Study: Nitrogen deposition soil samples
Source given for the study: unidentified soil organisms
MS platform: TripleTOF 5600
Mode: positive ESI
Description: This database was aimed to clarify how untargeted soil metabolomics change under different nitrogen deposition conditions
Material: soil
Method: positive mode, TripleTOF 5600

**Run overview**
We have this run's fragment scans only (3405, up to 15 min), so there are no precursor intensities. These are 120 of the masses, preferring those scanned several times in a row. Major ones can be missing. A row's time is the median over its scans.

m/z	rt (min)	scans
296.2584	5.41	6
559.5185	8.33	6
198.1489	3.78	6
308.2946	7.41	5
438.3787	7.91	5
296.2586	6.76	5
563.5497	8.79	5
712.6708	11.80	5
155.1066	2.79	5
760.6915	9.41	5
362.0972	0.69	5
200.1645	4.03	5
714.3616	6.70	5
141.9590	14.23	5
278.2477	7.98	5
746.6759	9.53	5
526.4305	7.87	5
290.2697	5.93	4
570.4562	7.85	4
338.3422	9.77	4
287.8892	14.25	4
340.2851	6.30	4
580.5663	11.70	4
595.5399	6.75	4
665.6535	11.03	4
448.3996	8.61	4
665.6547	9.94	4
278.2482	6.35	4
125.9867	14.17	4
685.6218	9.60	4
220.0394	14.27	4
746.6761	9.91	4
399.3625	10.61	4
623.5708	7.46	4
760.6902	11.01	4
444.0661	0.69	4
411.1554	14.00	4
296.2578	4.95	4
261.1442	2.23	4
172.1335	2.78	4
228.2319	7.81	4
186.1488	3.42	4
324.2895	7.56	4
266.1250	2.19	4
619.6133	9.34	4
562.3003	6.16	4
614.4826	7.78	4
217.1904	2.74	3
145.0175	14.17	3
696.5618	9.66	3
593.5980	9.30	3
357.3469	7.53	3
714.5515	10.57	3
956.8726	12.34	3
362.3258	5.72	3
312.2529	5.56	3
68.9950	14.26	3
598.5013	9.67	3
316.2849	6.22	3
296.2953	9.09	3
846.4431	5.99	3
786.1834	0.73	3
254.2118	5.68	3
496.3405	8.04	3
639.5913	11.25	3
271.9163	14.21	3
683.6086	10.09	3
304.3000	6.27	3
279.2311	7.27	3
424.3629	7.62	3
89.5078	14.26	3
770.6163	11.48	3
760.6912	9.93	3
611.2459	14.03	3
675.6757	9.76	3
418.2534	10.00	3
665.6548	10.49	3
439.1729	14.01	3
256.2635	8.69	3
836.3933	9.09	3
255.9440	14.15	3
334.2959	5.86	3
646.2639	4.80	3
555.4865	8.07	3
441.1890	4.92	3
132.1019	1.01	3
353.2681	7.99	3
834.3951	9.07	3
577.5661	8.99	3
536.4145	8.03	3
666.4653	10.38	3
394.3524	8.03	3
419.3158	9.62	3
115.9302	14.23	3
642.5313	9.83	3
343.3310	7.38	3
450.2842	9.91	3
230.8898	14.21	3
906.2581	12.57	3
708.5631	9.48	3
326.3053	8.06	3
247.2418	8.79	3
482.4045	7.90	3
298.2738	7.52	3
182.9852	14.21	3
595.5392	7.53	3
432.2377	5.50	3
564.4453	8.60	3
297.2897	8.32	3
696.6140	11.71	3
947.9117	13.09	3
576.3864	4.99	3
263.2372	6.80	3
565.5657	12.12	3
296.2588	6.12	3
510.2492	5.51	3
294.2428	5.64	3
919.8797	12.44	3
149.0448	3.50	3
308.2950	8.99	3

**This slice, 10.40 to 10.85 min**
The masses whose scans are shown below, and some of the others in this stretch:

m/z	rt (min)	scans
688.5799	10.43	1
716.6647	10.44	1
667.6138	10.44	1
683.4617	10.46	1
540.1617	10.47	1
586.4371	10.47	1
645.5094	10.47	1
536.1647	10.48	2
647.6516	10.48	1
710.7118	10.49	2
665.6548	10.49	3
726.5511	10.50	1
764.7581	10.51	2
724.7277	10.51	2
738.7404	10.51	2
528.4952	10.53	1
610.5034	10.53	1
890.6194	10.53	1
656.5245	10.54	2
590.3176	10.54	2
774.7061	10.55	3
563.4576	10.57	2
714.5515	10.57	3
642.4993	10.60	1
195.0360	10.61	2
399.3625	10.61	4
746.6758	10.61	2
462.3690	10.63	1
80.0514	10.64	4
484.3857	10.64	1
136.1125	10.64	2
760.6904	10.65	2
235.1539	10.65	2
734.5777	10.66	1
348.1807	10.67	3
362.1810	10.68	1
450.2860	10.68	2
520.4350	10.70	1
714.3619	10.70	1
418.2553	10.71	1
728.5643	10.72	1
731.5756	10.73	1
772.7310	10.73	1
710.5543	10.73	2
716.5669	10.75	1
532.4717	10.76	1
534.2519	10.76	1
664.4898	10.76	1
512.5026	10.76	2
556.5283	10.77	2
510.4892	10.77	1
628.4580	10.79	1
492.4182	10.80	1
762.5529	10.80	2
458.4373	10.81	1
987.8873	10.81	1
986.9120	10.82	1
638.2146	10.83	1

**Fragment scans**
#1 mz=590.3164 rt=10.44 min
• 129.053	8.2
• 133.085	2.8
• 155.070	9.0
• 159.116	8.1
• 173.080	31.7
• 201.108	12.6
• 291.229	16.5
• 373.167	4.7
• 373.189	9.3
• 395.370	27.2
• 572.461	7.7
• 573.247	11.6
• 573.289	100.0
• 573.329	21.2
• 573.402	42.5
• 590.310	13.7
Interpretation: Ion C28H48NO12+, likely [M+NH4]+ of C28H44O12; structure open. This scan alone may not settle the call.
Peak formulas, by exact mass:
  m/z 155.070 C8H11O3+
  m/z 159.116 C12H15+
  m/z 173.080 C8H13O4+
  m/z 291.229 C19H31O2+
  m/z 373.167 C14H29O11+
  m/z 573.289 C28H45O12+ (NH3 lost)
  m/z 590.310 C28H48NO12+ (precursor)

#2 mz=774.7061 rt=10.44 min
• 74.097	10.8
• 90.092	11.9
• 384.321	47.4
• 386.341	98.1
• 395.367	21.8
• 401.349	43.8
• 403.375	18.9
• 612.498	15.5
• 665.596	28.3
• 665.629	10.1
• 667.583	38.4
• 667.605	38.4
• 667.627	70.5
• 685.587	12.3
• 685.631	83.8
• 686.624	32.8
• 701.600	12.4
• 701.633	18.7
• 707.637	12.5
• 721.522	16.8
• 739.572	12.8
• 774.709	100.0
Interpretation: Small ions: 90.092 C4H12NO+, 74.097 C4H12N+. No confident formula. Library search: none.

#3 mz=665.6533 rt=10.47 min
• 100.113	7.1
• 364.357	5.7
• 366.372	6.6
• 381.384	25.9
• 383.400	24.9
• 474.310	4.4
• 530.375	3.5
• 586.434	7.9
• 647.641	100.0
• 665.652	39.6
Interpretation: Composition C42H85N2O3+; not identified further. Class: Fatty Acyls.
Peak formulas, by exact mass:
  m/z 100.113 C6H14N+
  m/z 364.357 C24H46NO+
  m/z 366.372 C24H48NO+
  m/z 381.384 C24H49N2O+
  m/z 383.400 C24H51N2O+
  m/z 647.641 C42H83N2O2+ (H2O lost)
  m/z 665.652 C42H85N2O3+ (precursor)

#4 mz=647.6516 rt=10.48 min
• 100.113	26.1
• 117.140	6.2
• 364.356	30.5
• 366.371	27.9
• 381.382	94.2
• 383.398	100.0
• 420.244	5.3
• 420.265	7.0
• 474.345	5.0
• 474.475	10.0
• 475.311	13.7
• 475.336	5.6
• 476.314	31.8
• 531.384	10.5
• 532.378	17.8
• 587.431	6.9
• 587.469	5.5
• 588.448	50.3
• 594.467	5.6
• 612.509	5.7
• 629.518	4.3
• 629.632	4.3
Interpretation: Best ion formula, uncertain: C42H83N2O2+. Another ion of the same compound would help confirm this.
Peak formulas, by exact mass:
  m/z 100.113 C6H14N+
  m/z 117.140 C6H17N2+
  m/z 364.356 C24H46NO+
  m/z 366.371 C24H48NO+
  m/z 381.382 C24H49N2O+
  m/z 383.398 C24H51N2O+
  m/z 629.632 C42H81N2O+ (H2O lost)

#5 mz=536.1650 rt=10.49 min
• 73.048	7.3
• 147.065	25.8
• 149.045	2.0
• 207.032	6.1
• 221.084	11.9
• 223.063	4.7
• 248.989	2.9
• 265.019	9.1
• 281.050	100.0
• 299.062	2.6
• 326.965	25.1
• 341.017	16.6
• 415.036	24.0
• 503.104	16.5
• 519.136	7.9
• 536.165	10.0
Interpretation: Reads as siloxane background ion.

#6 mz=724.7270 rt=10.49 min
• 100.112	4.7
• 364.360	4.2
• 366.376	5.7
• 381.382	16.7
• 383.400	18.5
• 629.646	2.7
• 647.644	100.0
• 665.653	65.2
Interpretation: Losses from the precursor: C3H9N to 665.653. Ranked ion formulas (unconfirmed): C50H94NO+, score 0.18. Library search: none.

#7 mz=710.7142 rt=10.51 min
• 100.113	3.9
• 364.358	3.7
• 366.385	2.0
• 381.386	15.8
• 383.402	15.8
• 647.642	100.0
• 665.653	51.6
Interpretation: Losses from the precursor: C2H7N to 665.653. Ranked ion formulas (unconfirmed): C49H92NO+, score 0.34. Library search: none.

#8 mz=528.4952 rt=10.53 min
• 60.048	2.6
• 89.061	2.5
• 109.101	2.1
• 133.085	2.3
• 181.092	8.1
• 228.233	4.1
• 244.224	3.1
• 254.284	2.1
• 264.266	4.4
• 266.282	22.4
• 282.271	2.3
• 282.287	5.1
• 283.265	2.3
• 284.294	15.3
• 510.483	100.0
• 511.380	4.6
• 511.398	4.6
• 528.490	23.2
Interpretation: Ion C32H66NO4+, likely [M+H]+ of C32H65NO4; structure open. Class: Sphingolipids.
Peak formulas, by exact mass:
  m/z 228.233 C14H30NO+
  m/z 266.282 C18H36N+
  m/z 284.294 C18H38NO+
  m/z 510.483 C32H64NO3+ (H2O lost)

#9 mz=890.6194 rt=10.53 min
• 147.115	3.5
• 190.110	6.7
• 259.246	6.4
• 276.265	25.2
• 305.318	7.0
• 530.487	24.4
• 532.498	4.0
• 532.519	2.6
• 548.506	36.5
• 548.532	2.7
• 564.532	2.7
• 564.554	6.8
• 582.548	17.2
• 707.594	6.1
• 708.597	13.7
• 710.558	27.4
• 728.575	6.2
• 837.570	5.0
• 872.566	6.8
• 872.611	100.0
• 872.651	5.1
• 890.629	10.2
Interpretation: Losses from the precursor: H2O to 872.611, C6H12O6 to 710.558. No confident formula. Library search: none.

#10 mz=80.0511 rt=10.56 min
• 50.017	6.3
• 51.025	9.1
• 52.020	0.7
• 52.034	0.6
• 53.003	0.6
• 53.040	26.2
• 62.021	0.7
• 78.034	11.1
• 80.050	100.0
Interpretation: Composition C5H6N+; not identified further.

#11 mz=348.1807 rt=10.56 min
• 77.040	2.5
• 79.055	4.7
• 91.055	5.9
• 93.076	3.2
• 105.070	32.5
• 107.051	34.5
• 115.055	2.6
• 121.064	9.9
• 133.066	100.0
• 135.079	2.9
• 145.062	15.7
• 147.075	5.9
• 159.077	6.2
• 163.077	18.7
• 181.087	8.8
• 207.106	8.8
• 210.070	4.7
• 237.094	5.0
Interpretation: Ion C19H26NO5+, likely [M+NH4]+ of C19H22O5; structure open.
Peak formulas, by exact mass:
  m/z 79.055 C6H7+
  m/z 91.055 C7H7+
  m/z 105.070 C8H9+
  m/z 107.051 C7H7O+
  m/z 121.064 C8H9O+
  m/z 133.066 C9H9O+
  m/z 181.087 C10H13O3+ (C9H13NO2 lost)
Ranked candidates for C19H22O5 [M+NH4]+:
  OCC(O)COc1ccc(Cc2ccc(OCC3CO3)cc2)cc1 13%
  OCC(O)COc1ccccc1Cc1ccccc1OCC1CO1 6%
  OCC(O)COc1ccccc1Cc1ccc(OCC2CO2)cc1 5%
  something else 76%

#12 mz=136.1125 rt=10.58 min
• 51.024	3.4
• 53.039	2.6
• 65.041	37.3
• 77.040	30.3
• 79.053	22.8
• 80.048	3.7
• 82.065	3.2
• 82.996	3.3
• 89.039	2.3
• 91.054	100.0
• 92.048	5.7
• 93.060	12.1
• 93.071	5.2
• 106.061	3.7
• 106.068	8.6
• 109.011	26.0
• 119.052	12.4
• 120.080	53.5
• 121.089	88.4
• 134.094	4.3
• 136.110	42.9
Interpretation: Composition C9H14N+; not identified further.
Peak formulas, by exact mass:
  m/z 77.040 C6H5+ (C3H9N lost)
  m/z 79.053 C6H7+ (C3H7N lost)
  m/z 91.054 C7H7+ (C2H7N lost)
  m/z 92.048 C6H6N+ (C3H8 lost)
  m/z 93.071 C7H9+ (C2H5N lost)
  m/z 120.080 C8H10N+ (CH4 lost)

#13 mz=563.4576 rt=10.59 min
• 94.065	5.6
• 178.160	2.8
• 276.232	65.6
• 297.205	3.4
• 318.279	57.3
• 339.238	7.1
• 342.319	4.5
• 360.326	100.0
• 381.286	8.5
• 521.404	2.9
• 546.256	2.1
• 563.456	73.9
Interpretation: Ion C37H59N2O2+, likely [M+H]+ of C37H58N2O2; structure open. Class: Benzene and substituted derivatives.
Peak formulas, by exact mass:
  m/z 94.065 C6H8N+
  m/z 276.232 C18H30NO+
  m/z 318.279 C21H36NO+
  m/z 360.326 C24H42NO+
  m/z 563.456 C37H59N2O2+ (precursor)
Ranked candidates for C37H58N2O2 [M+H]+:
  CCCCCCCCCCCC(=O)N(C(=O)Nc1c(C(C)C)cccc1C(C)C)c1c(C(C)C)cccc1C(C)C (in silico) 15%
  something else 85%

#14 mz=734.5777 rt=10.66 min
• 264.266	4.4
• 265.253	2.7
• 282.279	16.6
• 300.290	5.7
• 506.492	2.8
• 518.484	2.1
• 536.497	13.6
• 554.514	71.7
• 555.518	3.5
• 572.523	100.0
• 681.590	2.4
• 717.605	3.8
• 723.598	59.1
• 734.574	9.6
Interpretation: Ion C40H80NO10+, likely [M+H]+ of C40H79NO10; structure open. Class: Sphingolipids.
Peak formulas, by exact mass:
  m/z 282.279 C18H36NO+
  m/z 300.290 C18H38NO2+
  m/z 554.514 C34H68NO4+ (C6H12O6 lost)
  m/z 572.523 C34H70NO5+ (C6H10O5 lost)
  m/z 734.574 C40H80NO10+ (precursor)

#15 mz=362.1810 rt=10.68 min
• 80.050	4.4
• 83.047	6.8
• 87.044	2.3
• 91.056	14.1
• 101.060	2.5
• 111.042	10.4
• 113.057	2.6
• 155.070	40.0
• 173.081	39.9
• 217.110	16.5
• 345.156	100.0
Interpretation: Ion C16H28NO8+, likely [M+NH4]+ of C16H24O8; structure open. Class: Carboxylic acids and derivatives.
Peak formulas, by exact mass:
  m/z 155.070 C8H11O3+
  m/z 173.081 C8H13O4+ (C8H15NO4 lost)
  m/z 345.156 C16H25O8+ (NH3 lost)
Ranked candidates for C16H24O8 [M+NH4]+:
  1,4,11,14-tetraoxacycloicosane-5,10,15,20-tetrone, O=C1CCCCC(=O)OCCOC(=O)CCCCC(=O)OCCO1 33%
  1,6,11,16-tetraoxacycloicosane-2,5,12,15-tetrone, O=C1CCC(=O)OCCCCOC(=O)CCC(=O)OCCCCO1 3%
  something else 64%

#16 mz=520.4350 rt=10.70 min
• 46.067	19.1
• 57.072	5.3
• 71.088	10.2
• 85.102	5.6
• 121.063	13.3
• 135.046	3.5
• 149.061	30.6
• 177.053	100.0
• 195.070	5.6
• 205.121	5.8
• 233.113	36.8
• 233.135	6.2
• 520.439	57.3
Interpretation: Ion C32H58NO4+, likely [M+NH4]+ of C32H54O4; structure open.
Peak formulas, by exact mass:
  m/z 85.102 C6H13+
  m/z 121.063 C8H9O+
  m/z 149.061 C9H9O2+
  m/z 177.053 C10H9O3+
  m/z 205.121 C13H17O2+
  m/z 520.439 C32H58NO4+ (precursor)

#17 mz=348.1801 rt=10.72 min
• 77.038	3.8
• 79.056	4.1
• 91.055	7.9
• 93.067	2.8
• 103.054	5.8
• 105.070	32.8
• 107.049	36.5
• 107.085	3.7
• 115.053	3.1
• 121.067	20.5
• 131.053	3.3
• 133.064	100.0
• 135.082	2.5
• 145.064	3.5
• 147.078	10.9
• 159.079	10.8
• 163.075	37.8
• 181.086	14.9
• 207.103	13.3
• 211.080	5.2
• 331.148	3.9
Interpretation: Composition C19H26NO5+; not identified further.
Peak formulas, by exact mass:
  m/z 79.056 C6H7+
  m/z 91.055 C7H7+
  m/z 103.054 C8H7+
  m/z 105.070 C8H9+
  m/z 107.049 C7H7O+
  m/z 133.064 C9H9O+
  m/z 159.079 C11H11O+ (C8H15NO4 lost)
  m/z 163.075 C10H11O2+ (C9H15NO3 lost)
  m/z 181.086 C10H13O3+ (C9H13NO2 lost)

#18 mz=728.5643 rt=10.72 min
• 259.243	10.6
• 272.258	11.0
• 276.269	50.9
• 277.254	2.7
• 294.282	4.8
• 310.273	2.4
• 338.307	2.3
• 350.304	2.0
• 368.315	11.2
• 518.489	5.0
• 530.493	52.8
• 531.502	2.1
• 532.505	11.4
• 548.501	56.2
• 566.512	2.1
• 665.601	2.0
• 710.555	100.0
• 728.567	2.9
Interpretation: Ion C41H78NO9+, likely [M+H]+ of C41H77NO9; structure open. Class: Sphingolipids.
Peak formulas, by exact mass:
  m/z 259.243 C19H31+
  m/z 272.258 C16H34NO2+
  m/z 276.269 C19H34N+
  m/z 368.315 C22H42NO3+
  m/z 518.489 C34H64NO2+
  m/z 530.493 C35H64NO2+ (C6H14O7 lost)
  m/z 532.505 C35H66NO2+ (C6H12O7 lost)
  m/z 548.501 C35H66NO3+ (C6H12O6 lost)
  m/z 710.555 C41H76NO8+ (H2O lost)
  m/z 728.567 C41H78NO9+ (precursor)

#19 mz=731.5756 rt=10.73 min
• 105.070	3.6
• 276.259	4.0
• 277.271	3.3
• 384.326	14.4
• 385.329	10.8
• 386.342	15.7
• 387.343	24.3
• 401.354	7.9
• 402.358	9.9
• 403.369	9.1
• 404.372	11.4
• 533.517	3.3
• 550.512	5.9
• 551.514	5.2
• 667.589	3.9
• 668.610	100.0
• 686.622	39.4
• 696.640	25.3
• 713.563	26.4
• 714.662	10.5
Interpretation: Best ion formula, uncertain: C40H79N2O9+. Another ion of the same compound would help confirm this. Much of the strong signal is not assigned to this ion.

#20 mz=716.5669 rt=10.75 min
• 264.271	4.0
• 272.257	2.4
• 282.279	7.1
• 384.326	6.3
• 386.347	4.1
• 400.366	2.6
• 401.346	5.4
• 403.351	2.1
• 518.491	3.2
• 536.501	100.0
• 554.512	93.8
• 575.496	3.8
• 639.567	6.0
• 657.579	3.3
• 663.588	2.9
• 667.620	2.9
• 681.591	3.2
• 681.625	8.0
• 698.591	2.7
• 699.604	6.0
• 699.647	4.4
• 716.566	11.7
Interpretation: Ion C40H78NO9+, likely [M+H]+ of C40H77NO9; structure open. Class: Sphingolipids.
Peak formulas, by exact mass:
  m/z 282.279 C18H36NO+
  m/z 384.326 C26H42NO+
  m/z 536.501 C34H66NO3+ (C6H12O6 lost)
  m/z 554.512 C34H68NO4+ (C6H10O5 lost)
  m/z 716.566 C40H78NO9+ (precursor)

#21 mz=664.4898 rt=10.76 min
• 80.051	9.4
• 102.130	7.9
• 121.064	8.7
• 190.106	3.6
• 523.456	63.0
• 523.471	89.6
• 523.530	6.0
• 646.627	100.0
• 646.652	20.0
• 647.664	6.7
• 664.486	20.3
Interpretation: Fragments are those of a phosphatidylethanolamine. Mass fits PE 30:0, C35H70NO8P, as [M+H]+. Sum composition; the individual chains are not resolved.
Peak formulas, by exact mass:
  m/z 121.064 C8H9O+
  m/z 523.471 C33H63O4+ (C2H8NO4P lost)
  m/z 664.486 C35H71NO8P+ (precursor)

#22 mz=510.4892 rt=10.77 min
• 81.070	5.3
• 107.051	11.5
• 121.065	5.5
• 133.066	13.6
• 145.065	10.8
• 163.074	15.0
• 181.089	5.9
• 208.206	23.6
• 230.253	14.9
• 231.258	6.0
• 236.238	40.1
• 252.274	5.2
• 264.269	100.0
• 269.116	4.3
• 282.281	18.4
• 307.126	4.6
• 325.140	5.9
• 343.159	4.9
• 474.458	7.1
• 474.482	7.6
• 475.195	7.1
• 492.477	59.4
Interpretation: Fragments are those of a ceramide. Mass fits Cer 32:1;O2, C32H63NO3, as [M+H]+.
Peak formulas, by exact mass:
  m/z 81.070 C6H9+
  m/z 121.065 C8H9O+
  m/z 133.066 C9H9O+
  m/z 208.206 C14H26N+
  m/z 236.238 C16H30N+
  m/z 264.269 C18H34N+
  m/z 282.281 C18H36NO+
  m/z 492.477 C32H62NO2+ (H2O lost)

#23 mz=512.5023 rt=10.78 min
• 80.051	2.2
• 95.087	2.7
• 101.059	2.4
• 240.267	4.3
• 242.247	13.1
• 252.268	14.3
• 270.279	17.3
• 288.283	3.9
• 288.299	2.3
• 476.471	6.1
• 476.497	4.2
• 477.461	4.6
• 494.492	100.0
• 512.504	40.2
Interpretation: Ion C32H66NO3+, likely [M+H]+ of C32H65NO3; structure open. Class: Sphingolipids.
Peak formulas, by exact mass:
  m/z 240.267 C16H34N+
  m/z 242.247 C15H32NO+
  m/z 252.268 C17H34N+
  m/z 270.279 C17H36NO+
  m/z 494.492 C32H64NO2+ (H2O lost)
  m/z 512.504 C32H66NO3+ (precursor)

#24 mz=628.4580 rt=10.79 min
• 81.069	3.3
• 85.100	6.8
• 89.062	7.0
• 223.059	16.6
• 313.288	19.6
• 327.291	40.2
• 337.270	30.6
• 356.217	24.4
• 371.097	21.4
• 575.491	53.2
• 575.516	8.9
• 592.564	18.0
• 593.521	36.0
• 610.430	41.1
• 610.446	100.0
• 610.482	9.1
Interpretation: Losses from the precursor: H2O to 610.446. Small ions: 85.100 C6H13+. No confident formula. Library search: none.

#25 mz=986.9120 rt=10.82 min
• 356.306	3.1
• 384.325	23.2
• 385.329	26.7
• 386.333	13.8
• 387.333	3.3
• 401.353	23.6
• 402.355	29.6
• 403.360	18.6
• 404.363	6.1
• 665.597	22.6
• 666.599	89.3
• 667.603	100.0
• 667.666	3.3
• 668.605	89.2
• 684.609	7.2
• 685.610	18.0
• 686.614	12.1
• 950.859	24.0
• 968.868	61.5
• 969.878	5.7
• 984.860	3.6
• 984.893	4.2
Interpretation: Composition C63H120NO6+; not identified further. Class: Glycerolipids.
Peak formulas, by exact mass:
  m/z 384.325 C26H42NO+
  m/z 385.329 C23H45O4+
  m/z 402.355 C23H48NO4+
  m/z 403.360 C27H47O2+
  m/z 666.599 C41H80NO5+
  m/z 684.609 C41H82NO6+
  m/z 685.610 C45H81O4+
  m/z 686.614 C44H80NO4+
  m/z 969.878 C63H117O6+ (NH3 lost)

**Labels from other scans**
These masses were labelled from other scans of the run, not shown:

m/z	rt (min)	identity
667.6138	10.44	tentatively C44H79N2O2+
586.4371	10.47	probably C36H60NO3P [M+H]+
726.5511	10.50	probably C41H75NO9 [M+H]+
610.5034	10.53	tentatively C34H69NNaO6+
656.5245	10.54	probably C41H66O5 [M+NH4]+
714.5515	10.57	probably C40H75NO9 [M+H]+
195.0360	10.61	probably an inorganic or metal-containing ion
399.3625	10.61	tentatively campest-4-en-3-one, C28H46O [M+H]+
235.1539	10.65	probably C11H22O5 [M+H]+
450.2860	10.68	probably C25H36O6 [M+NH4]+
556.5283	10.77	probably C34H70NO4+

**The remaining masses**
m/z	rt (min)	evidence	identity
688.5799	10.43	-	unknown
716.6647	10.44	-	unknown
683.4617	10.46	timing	probably [M+2Na-H]+ of the molecule that gives 656.5245 (C41H66O5)
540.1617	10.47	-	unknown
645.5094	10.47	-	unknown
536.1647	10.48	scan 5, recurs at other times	probably a siloxane background ion (perhaps background, or a peak's tail)
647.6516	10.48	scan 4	tentatively C42H83N2O2+
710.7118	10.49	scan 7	unknown
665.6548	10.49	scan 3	C42H85N2O3+
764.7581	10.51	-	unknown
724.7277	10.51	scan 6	unknown
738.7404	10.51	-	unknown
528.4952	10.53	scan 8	probably C32H65NO4 [M+H]+
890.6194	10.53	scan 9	unknown
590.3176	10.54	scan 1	probably C28H44O12 [M+NH4]+
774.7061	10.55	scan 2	unknown
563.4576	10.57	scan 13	probably C37H58N2O2 [M+H]+
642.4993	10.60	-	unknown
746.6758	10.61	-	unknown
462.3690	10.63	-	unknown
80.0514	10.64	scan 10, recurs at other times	probably C5H6N+ (perhaps background, or a peak's tail)
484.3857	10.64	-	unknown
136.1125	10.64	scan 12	C9H14N+
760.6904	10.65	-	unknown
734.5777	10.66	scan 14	probably C40H79NO10 [M+H]+
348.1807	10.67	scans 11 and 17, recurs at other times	probably C19H22O5 [M+NH4]+ (perhaps background, or a peak's tail)
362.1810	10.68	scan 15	probably C16H24O8 [M+NH4]+
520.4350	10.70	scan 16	probably C32H54O4 [M+NH4]+
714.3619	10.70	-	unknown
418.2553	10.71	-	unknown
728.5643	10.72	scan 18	probably C41H77NO9 [M+H]+
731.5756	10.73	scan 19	tentatively C40H79N2O9+ (the spectrum may be mixed)
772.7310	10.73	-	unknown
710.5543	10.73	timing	probably [M+H-H2O]+ of the molecule that gives 728.5643 (C41H77NO9)
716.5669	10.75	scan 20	probably C40H77NO9 [M+H]+
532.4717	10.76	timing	probably [M+Na]+ of the molecule that gives 510.4892 (Cer 32:1;O2)
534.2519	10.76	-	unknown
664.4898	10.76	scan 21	PE 30:0, C35H70NO8P [M+H]+
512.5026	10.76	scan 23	probably C32H65NO3 [M+H]+
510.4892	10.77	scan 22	Cer 32:1;O2, C32H63NO3 [M+H]+
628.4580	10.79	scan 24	unknown
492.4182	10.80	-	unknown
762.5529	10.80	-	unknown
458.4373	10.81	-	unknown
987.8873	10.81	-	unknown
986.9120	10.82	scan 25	C63H120NO6+
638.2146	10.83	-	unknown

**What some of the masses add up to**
- At 10.54 min, 2 masses probably come from one molecule, C41H66O5: 656.5245 [M+NH4]+ and 683.4617 [M+2Na-H]+.
- At 10.72 min, 2 masses probably come from one molecule, C41H77NO9: 728.5643 [M+H]+ and 710.5543 [M+H-H2O]+.
- At 10.77 min, 2 masses probably come from one molecule, Cer 32:1;O2 (C32H63NO3): 510.4892 [M+H]+ and 532.4717 [M+Na]+.